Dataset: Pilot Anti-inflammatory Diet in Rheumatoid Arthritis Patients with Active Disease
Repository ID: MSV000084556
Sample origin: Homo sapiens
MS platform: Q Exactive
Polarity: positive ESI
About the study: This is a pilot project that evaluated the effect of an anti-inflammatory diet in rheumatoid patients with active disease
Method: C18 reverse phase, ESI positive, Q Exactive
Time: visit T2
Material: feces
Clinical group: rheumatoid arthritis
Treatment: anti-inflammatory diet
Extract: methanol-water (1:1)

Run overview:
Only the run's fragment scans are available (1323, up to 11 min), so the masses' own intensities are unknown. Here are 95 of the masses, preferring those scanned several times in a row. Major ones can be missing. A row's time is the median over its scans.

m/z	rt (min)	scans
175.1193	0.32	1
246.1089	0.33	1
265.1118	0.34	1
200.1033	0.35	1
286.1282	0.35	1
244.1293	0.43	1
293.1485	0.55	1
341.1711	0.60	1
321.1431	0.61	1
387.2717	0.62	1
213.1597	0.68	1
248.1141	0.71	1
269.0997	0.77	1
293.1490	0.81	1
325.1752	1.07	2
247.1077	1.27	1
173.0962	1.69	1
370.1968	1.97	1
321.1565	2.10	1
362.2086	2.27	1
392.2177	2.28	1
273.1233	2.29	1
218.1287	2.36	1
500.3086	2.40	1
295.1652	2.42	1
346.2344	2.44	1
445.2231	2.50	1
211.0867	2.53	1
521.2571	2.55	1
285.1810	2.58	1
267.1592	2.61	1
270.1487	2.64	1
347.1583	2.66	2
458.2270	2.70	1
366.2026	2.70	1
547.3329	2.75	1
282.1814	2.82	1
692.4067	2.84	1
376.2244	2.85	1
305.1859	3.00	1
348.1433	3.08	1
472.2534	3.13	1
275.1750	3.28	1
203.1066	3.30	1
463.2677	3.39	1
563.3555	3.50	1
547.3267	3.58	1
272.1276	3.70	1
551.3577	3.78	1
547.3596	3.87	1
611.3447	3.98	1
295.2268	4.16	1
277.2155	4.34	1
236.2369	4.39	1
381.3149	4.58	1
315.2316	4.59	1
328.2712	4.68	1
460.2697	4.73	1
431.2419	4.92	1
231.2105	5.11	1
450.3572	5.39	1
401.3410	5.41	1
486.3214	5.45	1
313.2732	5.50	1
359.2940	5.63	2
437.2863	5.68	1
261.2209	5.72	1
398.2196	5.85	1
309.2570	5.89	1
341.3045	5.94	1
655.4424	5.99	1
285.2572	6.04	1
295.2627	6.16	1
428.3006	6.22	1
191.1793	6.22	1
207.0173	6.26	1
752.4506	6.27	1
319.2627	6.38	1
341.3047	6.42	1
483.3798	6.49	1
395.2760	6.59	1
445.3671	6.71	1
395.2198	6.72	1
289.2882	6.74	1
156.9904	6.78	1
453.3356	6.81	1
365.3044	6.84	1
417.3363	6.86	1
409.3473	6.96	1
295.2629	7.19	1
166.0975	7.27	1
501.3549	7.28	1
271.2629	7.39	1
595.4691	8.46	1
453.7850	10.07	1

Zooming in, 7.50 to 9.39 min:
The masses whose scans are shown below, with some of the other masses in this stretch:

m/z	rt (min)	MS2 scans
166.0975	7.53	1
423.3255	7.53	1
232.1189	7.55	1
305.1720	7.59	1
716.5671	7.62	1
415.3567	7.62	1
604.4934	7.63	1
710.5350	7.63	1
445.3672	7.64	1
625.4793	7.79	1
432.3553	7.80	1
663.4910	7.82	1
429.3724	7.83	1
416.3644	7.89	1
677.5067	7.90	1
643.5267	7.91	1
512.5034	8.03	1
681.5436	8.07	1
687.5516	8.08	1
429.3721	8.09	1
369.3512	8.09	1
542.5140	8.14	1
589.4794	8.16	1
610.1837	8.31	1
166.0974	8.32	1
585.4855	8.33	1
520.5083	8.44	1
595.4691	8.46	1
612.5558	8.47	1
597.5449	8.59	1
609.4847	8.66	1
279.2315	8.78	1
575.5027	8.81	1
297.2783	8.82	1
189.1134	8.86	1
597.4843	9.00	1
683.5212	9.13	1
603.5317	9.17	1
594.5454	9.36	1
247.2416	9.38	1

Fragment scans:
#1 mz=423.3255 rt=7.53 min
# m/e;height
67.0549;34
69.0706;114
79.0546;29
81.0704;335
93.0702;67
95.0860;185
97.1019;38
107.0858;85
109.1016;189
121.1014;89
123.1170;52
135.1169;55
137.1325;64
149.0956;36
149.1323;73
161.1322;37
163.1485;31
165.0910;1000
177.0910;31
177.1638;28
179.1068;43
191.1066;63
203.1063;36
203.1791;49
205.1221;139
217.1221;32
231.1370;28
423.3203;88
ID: The ion is C29H43O2+. (p = 1.00). Likely class: Prenol lipids.
Peaks: m/z 69.0706 C5H9+; m/z 81.0704 C6H9+; m/z 93.0702 C7H9+; m/z 95.0860 C7H11+; m/z 107.0858 C8H11+; m/z 109.1016 C8H13+; m/z 121.1014 C9H13+; m/z 123.1170 C9H15+; m/z 135.1169 C10H15+; m/z 137.1325 C10H17+; m/z 149.1323 C11H17+; m/z 165.0910 C10H13O2+; m/z 179.1068 C11H15O2+; m/z 191.1066 C12H15O2+; m/z 203.1791 C15H23+; m/z 205.1221 C13H17O2+

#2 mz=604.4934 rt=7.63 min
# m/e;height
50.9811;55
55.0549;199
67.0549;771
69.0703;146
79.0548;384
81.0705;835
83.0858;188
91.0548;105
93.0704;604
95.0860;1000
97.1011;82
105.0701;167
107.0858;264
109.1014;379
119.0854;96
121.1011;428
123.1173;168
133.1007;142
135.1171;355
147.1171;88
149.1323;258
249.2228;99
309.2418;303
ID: Likely formula C37H62O5 ([M+NH4]+, ion C37H66NO5+). (p = 0.98).
Peaks: m/z 55.0549 C4H7+; m/z 67.0549 C5H7+; m/z 69.0703 C5H9+; m/z 79.0548 C6H7+; m/z 81.0705 C6H9+; m/z 83.0858 C6H11+; m/z 91.0548 C7H7+; m/z 93.0704 C7H9+; m/z 95.0860 C7H11+; m/z 97.1011 C7H13+; m/z 105.0701 C8H9+; m/z 107.0858 C8H11+; m/z 109.1014 C8H13+; m/z 119.0854 C9H11+; m/z 121.1011 C9H13+; m/z 123.1173 C9H15+; m/z 133.1007 C10H13+; m/z 135.1171 C10H15+; m/z 147.1171 C11H15+; m/z 149.1323 C11H17+; m/z 249.2228 C17H29O+; m/z 309.2418 C19H33O3+

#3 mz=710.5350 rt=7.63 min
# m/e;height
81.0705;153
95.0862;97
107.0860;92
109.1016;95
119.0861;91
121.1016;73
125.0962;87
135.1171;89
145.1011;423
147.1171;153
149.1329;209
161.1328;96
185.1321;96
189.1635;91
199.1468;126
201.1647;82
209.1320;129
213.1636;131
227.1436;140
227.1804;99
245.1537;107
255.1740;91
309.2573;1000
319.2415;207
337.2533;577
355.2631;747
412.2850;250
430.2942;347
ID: Likely formula C44H71NO6 ([M+H]+, ion C44H72NO6+). (p = 0.92). Likely class: Steroids and steroid derivatives.
Peaks: m/z 81.0705 C6H9+; m/z 95.0862 C7H11+; m/z 107.0860 C8H11+; m/z 109.1016 C8H13+; m/z 119.0861 C9H11+; m/z 121.1016 C9H13+; m/z 125.0962 C8H13O+; m/z 135.1171 C10H15+; m/z 145.1011 C11H13+; m/z 147.1171 C11H15+; m/z 149.1329 C11H17+; m/z 161.1328 C12H17+; m/z 185.1321 C14H17+; m/z 189.1635 C14H21+; m/z 201.1647 C15H21+; m/z 209.1320 C16H17+; m/z 213.1636 C16H21+; m/z 227.1436 C16H19O+; m/z 227.1804 C17H23+; m/z 245.1537 C16H21O2+; m/z 255.1740 C18H23O+; m/z 309.2573 C23H33+; m/z 319.2415 C24H31+; m/z 337.2533 C24H33O+; m/z 355.2631 C24H35O2+; m/z 412.2850 C26H38NO3+; m/z 430.2942 C26H40NO4+
Possible structures for C44H71NO6 [M+H]+ (probability): 0.20 CCCCCC=CCC=CCCCCCCCC(=O)OC1CCC2(C)C(CCC3C2CC(=O)C2(C)C(C(C)CCC(=O)NCC(=O)O)CCC32)C1 (in silico); 0.80 something else

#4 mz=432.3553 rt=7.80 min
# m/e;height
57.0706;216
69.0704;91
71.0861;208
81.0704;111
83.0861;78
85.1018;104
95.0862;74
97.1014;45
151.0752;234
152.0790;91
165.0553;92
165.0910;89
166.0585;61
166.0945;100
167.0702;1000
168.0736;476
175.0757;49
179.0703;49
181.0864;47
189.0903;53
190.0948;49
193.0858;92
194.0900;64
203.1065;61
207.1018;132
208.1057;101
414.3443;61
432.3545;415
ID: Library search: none. No confident formula. Fragments with one fitting formula: 95.0862 C7H11+, 85.1018 C6H13+, 83.0861 C6H11+, 81.0704 C6H9+, 71.0861 C5H11+, 69.0704 C5H9+, 57.0706 C4H9+.

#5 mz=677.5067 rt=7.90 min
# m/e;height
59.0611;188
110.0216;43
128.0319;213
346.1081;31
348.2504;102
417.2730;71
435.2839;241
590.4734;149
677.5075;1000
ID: Likely formula C37H70N2O7 ([M+Na]+, ion C37H70N2NaO7+). (p = 0.96). Likely class: Carboxylic acids and derivatives.
Peaks: m/z 59.0611 C2H7N2+; m/z 110.0216 C3H5NNaO2+; m/z 128.0319 C3H7NNaO3+; m/z 348.2504 C19H35NNaO3+; m/z 417.2730 C22H38N2NaO4+; m/z 435.2839 C22H40N2NaO5+; m/z 677.5075 precursor
Possible structures for C37H70N2O7 [M+Na]+ (probability): 0.44 CC(C)CCCCCCCCCCCC(=O)OC(CCCCCCCCCCCC(C)C)CC(=O)NCC(=O)NC(CO)C(=O)O; 0.16 NAGlySer 15:0/17:0, CCCCCCCCCCCCCCC(=O)OC(CCCCCCCC)CCCCCCCC(=O)NCC(=O)NC(CO)C(=O)O; 0.05 CCCC(C)CCCCCCCCCC(CC(=O)NCC(=O)NC(CO)C(=O)O)OC(=O)CCCCCCCCCCCC(C)C; 0.35 something else

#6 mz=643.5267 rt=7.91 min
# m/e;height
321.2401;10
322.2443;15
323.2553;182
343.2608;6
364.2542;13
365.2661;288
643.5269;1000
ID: Ion formula probably C39H72NaO5+. (p = 0.53).
Peaks: m/z 323.2553 C18H36NaO3+; m/z 365.2661 C20H38NaO4+; m/z 643.5269 precursor

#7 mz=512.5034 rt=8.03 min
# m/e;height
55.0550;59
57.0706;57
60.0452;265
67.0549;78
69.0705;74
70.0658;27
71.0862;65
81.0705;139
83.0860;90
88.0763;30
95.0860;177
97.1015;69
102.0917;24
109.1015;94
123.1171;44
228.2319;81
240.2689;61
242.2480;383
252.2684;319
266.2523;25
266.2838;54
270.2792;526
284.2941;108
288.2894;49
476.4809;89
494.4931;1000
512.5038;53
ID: Likely formula C32H65NO3 ([M+H]+, ion C32H66NO3+). (p = 0.97). Likely class: Sphingolipids.
Peaks: m/z 55.0550 C4H7+; m/z 57.0706 C4H9+; m/z 60.0452 C2H6NO+; m/z 67.0549 C5H7+; m/z 69.0705 C5H9+; m/z 71.0862 C5H11+; m/z 81.0705 C6H9+; m/z 83.0860 C6H11+; m/z 95.0860 C7H11+; m/z 97.1015 C7H13+; m/z 109.1015 C8H13+; m/z 123.1171 C9H15+; m/z 228.2319 C14H30NO+; m/z 240.2689 C16H34N+; m/z 242.2480 C15H32NO+; m/z 252.2684 C17H34N+; m/z 266.2838 C18H36N+; m/z 270.2792 C17H36NO+; m/z 284.2941 C18H38NO+; m/z 288.2894 C17H38NO2+; m/z 494.4931 C32H64NO2+ (loss of H2O); m/z 512.5038 precursor

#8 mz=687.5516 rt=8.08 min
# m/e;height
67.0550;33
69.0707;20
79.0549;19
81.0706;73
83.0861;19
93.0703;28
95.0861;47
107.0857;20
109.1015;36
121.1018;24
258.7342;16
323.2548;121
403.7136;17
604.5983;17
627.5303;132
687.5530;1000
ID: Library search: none. Ranked ion formulas (unconfirmed): C38H75N2O8+ 0.74. Under C38H75N2O8+: assigned product ions: 627.5303 C36H71N2O6+, 323.2548 C15H35N2O5+, 121.1018 C9H13+, 109.1015 C8H13+, 107.0857 C8H11+, 95.0861 C7H11+, 93.0703 C7H9+, 83.0861 C6H11+, 81.0706 C6H9+, 79.0549 C6H7+, 69.0707 C5H9+, 67.0550 C5H7+. Neutral losses: C2H4O2 to 627.5303.

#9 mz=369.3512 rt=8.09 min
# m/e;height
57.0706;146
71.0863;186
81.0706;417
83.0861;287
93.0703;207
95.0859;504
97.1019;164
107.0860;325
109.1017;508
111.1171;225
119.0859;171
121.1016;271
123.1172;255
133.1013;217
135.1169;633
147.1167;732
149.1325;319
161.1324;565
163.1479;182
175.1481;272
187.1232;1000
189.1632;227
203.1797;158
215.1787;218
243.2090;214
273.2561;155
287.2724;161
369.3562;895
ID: The ion is C27H45+. (p = 1.00).
Peaks: m/z 57.0706 C4H9+; m/z 71.0863 C5H11+; m/z 81.0706 C6H9+; m/z 83.0861 C6H11+; m/z 93.0703 C7H9+; m/z 95.0859 C7H11+; m/z 97.1019 C7H13+; m/z 107.0860 C8H11+; m/z 109.1017 C8H13+; m/z 111.1171 C8H15+; m/z 119.0859 C9H11+; m/z 121.1016 C9H13+; m/z 123.1172 C9H15+; m/z 133.1013 C10H13+; m/z 135.1169 C10H15+; m/z 147.1167 C11H15+; m/z 149.1325 C11H17+; m/z 161.1324 C12H17+; m/z 163.1479 C12H19+; m/z 175.1481 C13H19+ (loss of C14H26); m/z 189.1632 C14H21+ (loss of C13H24); m/z 203.1797 C15H23+ (loss of C12H22); m/z 369.3562 precursor

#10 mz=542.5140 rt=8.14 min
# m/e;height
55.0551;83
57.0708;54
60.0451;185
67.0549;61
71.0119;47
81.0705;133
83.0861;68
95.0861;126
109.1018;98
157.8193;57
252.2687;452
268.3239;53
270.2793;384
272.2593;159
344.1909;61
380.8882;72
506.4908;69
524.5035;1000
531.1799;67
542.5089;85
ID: Likely formula C33H67NO4 ([M+H]+, ion C33H68NO4+). (p = 0.95).
Peaks: m/z 55.0551 C4H7+; m/z 57.0708 C4H9+; m/z 60.0451 C2H6NO+; m/z 67.0549 C5H7+; m/z 81.0705 C6H9+; m/z 83.0861 C6H11+; m/z 95.0861 C7H11+; m/z 109.1018 C8H13+; m/z 252.2687 C17H34N+; m/z 270.2793 C17H36NO+; m/z 272.2593 C16H34NO2+; m/z 524.5035 C33H66NO3+ (loss of H2O); m/z 542.5089 precursor

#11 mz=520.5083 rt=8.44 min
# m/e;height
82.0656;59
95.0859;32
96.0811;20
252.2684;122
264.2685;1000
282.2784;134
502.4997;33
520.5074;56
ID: Level 3: Cer 18:1;O2/16:0 | C34H67NO3 | [M+H-H2O]+. Double-bond positions are not determined.
Peaks: m/z 82.0656 C5H8N+; m/z 252.2684 C17H34N+; m/z 264.2685 C18H34N+; m/z 520.5074 precursor

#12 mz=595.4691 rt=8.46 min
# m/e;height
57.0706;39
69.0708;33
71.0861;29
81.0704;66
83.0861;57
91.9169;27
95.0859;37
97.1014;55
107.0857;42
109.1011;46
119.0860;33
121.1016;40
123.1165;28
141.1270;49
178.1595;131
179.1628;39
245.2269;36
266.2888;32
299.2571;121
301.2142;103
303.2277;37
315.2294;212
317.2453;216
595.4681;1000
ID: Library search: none. No confident formula. Fragments with one fitting formula: 123.1165 C9H15+, 121.1016 C9H13+, 119.0860 C9H11+, 109.1011 C8H13+, 107.0857 C8H11+, 97.1014 C7H13+, 95.0859 C7H11+, 83.0861 C6H11+, 81.0704 C6H9+, 71.0861 C5H11+, 57.0706 C4H9+.

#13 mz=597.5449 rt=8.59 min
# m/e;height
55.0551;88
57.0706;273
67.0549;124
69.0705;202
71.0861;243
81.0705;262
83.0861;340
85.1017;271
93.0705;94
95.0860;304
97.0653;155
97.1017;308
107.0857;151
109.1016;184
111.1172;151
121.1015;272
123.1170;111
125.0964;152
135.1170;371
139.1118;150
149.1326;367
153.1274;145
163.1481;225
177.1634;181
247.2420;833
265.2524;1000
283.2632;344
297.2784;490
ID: Likely formula C37H72O5 ([M+H]+, ion C37H73O5+). (p = 0.86). Likely class: Fatty Acyls.
Peaks: m/z 55.0551 C4H7+; m/z 57.0706 C4H9+; m/z 67.0549 C5H7+; m/z 69.0705 C5H9+; m/z 71.0861 C5H11+; m/z 81.0705 C6H9+; m/z 83.0861 C6H11+; m/z 85.1017 C6H13+; m/z 93.0705 C7H9+; m/z 95.0860 C7H11+; m/z 97.0653 C6H9O+; m/z 97.1017 C7H13+; m/z 107.0857 C8H11+; m/z 109.1016 C8H13+; m/z 111.1172 C8H15+; m/z 121.1015 C9H13+; m/z 123.1170 C9H15+; m/z 125.0964 C8H13O+; m/z 135.1170 C10H15+; m/z 139.1118 C9H15O+; m/z 149.1326 C11H17+; m/z 153.1274 C10H17O+; m/z 163.1481 C12H19+; m/z 177.1634 C13H21+; m/z 247.2420 C18H31+; m/z 265.2524 C18H33O+; m/z 283.2632 C18H35O2+; m/z 297.2784 C19H37O2+
Possible structures for C37H72O5 [M+H]+ (probability): 0.26 (18-methoxy-18-oxooctadecan-7-yl) 12-hydroxyoctadecanoate, CCCCCCC(O)CCCCCCCCCCC(=O)OC(CCCCCC)CCCCCCCCCCC(=O)OC; 0.74 something else

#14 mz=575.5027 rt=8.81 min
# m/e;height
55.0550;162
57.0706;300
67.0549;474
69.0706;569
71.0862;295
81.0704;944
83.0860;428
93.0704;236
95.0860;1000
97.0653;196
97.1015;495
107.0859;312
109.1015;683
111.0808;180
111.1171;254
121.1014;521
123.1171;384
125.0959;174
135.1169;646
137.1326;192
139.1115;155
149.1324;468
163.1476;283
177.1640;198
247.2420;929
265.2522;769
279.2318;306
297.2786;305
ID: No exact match. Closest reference: DG 34:1 ([M+H-H2O]+ 577.5190), shifted by -2.0157 (-H2). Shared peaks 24, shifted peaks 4. Ion formula C37H67O4+. The link is tentative.
Peaks: m/z 55.0550 C4H7+; m/z 57.0706 C4H9+; m/z 67.0549 C5H7+; m/z 69.0706 C5H9+; m/z 71.0862 C5H11+; m/z 81.0704 C6H9+; m/z 83.0860 C6H11+; m/z 93.0704 C7H9+; m/z 95.0860 C7H11+; m/z 97.0653 C6H9O+; m/z 97.1015 C7H13+; m/z 107.0859 C8H11+; m/z 109.1015 C8H13+; m/z 111.0808 C7H11O+; m/z 111.1171 C8H15+; m/z 121.1014 C9H13+; m/z 123.1171 C9H15+; m/z 135.1169 C10H15+; m/z 137.1326 C10H17+; m/z 149.1324 C11H17+; m/z 163.1476 C12H19+; m/z 177.1640 C13H21+; m/z 247.2420 C18H31+; m/z 265.2522 C18H33O+

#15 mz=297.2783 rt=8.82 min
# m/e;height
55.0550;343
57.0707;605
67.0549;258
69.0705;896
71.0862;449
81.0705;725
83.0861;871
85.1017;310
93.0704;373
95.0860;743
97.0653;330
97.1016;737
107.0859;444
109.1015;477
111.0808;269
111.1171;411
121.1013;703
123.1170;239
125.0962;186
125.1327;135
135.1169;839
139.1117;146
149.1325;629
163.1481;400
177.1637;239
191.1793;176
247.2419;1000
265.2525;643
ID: The ion is C19H37O2+. (p = 1.00). Likely class: Fatty Acyls.
Peaks: m/z 55.0550 C4H7+; m/z 57.0707 C4H9+; m/z 67.0549 C5H7+; m/z 69.0705 C5H9+; m/z 71.0862 C5H11+; m/z 81.0705 C6H9+; m/z 83.0861 C6H11+; m/z 85.1017 C6H13+; m/z 93.0704 C7H9+; m/z 95.0860 C7H11+; m/z 97.0653 C6H9O+; m/z 97.1016 C7H13+; m/z 107.0859 C8H11+; m/z 109.1015 C8H13+ (loss of C11H24O2); m/z 111.0808 C7H11O+ (loss of C12H26O); m/z 111.1171 C8H15+ (loss of C11H22O2); m/z 121.1013 C9H13+; m/z 123.1170 C9H15+ (loss of C10H22O2); m/z 125.0962 C8H13O+ (loss of C11H24O); m/z 125.1327 C9H17+ (loss of C10H20O2); m/z 135.1169 C10H15+; m/z 139.1117 C9H15O+ (loss of C10H22O); m/z 149.1325 C11H17+; m/z 163.1481 C12H19+; m/z 247.2419 C18H31+; m/z 265.2525 C18H33O+ (loss of CH4O)

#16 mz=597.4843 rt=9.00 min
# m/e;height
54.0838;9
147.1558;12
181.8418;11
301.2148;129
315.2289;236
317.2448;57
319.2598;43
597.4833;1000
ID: Ion formula probably C37H66NaO4+. (p = 0.55).
Peaks: m/z 301.2148 C18H30NaO2+; m/z 315.2289 C19H32NaO2+; m/z 317.2448 C19H34NaO2+; m/z 597.4833 precursor

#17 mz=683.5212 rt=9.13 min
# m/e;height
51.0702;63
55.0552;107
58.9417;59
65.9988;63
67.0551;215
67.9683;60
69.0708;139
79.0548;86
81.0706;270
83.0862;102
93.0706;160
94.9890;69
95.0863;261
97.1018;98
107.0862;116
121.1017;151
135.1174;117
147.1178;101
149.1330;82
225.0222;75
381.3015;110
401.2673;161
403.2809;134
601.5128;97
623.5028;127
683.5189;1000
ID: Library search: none. No confident formula. Neutral losses: C2H4O2 to 623.5028. Fragments with one fitting formula: 149.1330 C11H17+, 147.1178 C11H15+, 135.1174 C10H15+, 121.1017 C9H13+, 107.0862 C8H11+, 97.1018 C7H13+, 95.0863 C7H11+, 93.0706 C7H9+, 83.0862 C6H11+, 81.0706 C6H9+, 79.0548 C6H7+.

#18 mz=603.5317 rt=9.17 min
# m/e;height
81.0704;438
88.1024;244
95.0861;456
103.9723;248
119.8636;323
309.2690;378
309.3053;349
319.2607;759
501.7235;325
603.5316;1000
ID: Ion formula probably C37H72NaO4+.

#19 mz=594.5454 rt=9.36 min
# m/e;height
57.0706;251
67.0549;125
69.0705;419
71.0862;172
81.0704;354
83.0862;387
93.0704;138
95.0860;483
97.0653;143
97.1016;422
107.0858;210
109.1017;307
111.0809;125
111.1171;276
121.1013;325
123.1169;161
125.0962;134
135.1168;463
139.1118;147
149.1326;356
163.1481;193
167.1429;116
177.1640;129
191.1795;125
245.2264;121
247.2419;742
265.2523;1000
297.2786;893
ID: The ion is C37H72NO4+. (p = 1.00). Likely class: Fatty Acyls.
Peaks: m/z 57.0706 C4H9+; m/z 67.0549 C5H7+; m/z 69.0705 C5H9+; m/z 71.0862 C5H11+; m/z 81.0704 C6H9+; m/z 83.0862 C6H11+; m/z 93.0704 C7H9+; m/z 95.0860 C7H11+; m/z 97.0653 C6H9O+; m/z 97.1016 C7H13+; m/z 107.0858 C8H11+; m/z 109.1017 C8H13+; m/z 111.0809 C7H11O+; m/z 111.1171 C8H15+; m/z 121.1013 C9H13+; m/z 123.1169 C9H15+; m/z 125.0962 C8H13O+; m/z 135.1168 C10H15+; m/z 139.1118 C9H15O+; m/z 149.1326 C11H17+; m/z 163.1481 C12H19+; m/z 167.1429 C11H19O+; m/z 177.1640 C13H21+; m/z 191.1795 C14H23+; m/z 245.2264 C18H29+; m/z 247.2419 C18H31+; m/z 265.2523 C18H33O+; m/z 297.2786 C19H37O2+

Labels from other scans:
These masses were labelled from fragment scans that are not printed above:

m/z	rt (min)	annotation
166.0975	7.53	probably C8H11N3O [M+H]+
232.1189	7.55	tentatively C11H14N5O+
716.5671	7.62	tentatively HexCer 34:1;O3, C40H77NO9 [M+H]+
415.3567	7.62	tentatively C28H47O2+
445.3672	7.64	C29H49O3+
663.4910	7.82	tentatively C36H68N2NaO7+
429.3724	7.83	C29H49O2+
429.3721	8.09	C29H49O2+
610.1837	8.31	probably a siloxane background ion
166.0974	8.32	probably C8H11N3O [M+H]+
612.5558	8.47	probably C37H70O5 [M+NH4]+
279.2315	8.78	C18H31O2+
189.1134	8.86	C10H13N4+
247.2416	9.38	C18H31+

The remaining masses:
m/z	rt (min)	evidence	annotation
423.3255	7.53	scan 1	C29H43O2+
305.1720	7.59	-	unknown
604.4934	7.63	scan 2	probably C37H62O5 [M+NH4]+
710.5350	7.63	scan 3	probably C44H71NO6 [M+H]+
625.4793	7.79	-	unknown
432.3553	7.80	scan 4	unknown
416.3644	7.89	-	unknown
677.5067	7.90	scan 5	probably C37H70N2O7 [M+Na]+
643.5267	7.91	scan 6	tentatively C39H72NaO5+
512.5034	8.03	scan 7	probably C32H65NO3 [M+H]+
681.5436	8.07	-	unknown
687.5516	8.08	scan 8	unknown
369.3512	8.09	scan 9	C27H45+
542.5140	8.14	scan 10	probably C33H67NO4 [M+H]+
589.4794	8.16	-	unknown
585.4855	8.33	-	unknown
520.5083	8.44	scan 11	Cer 18:1;O2/16:0, C34H67NO3 [M+H-H2O]+
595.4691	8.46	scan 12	unknown
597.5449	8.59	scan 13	probably C37H72O5 [M+H]+
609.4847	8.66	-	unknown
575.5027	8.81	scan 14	C37H67O4+
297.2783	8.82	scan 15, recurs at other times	C19H37O2+ (perhaps background, or a peak's tail)
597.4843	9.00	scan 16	tentatively C37H66NaO4+
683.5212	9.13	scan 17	unknown
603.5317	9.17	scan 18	tentatively C37H72NaO4+
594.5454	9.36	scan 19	C37H72NO4+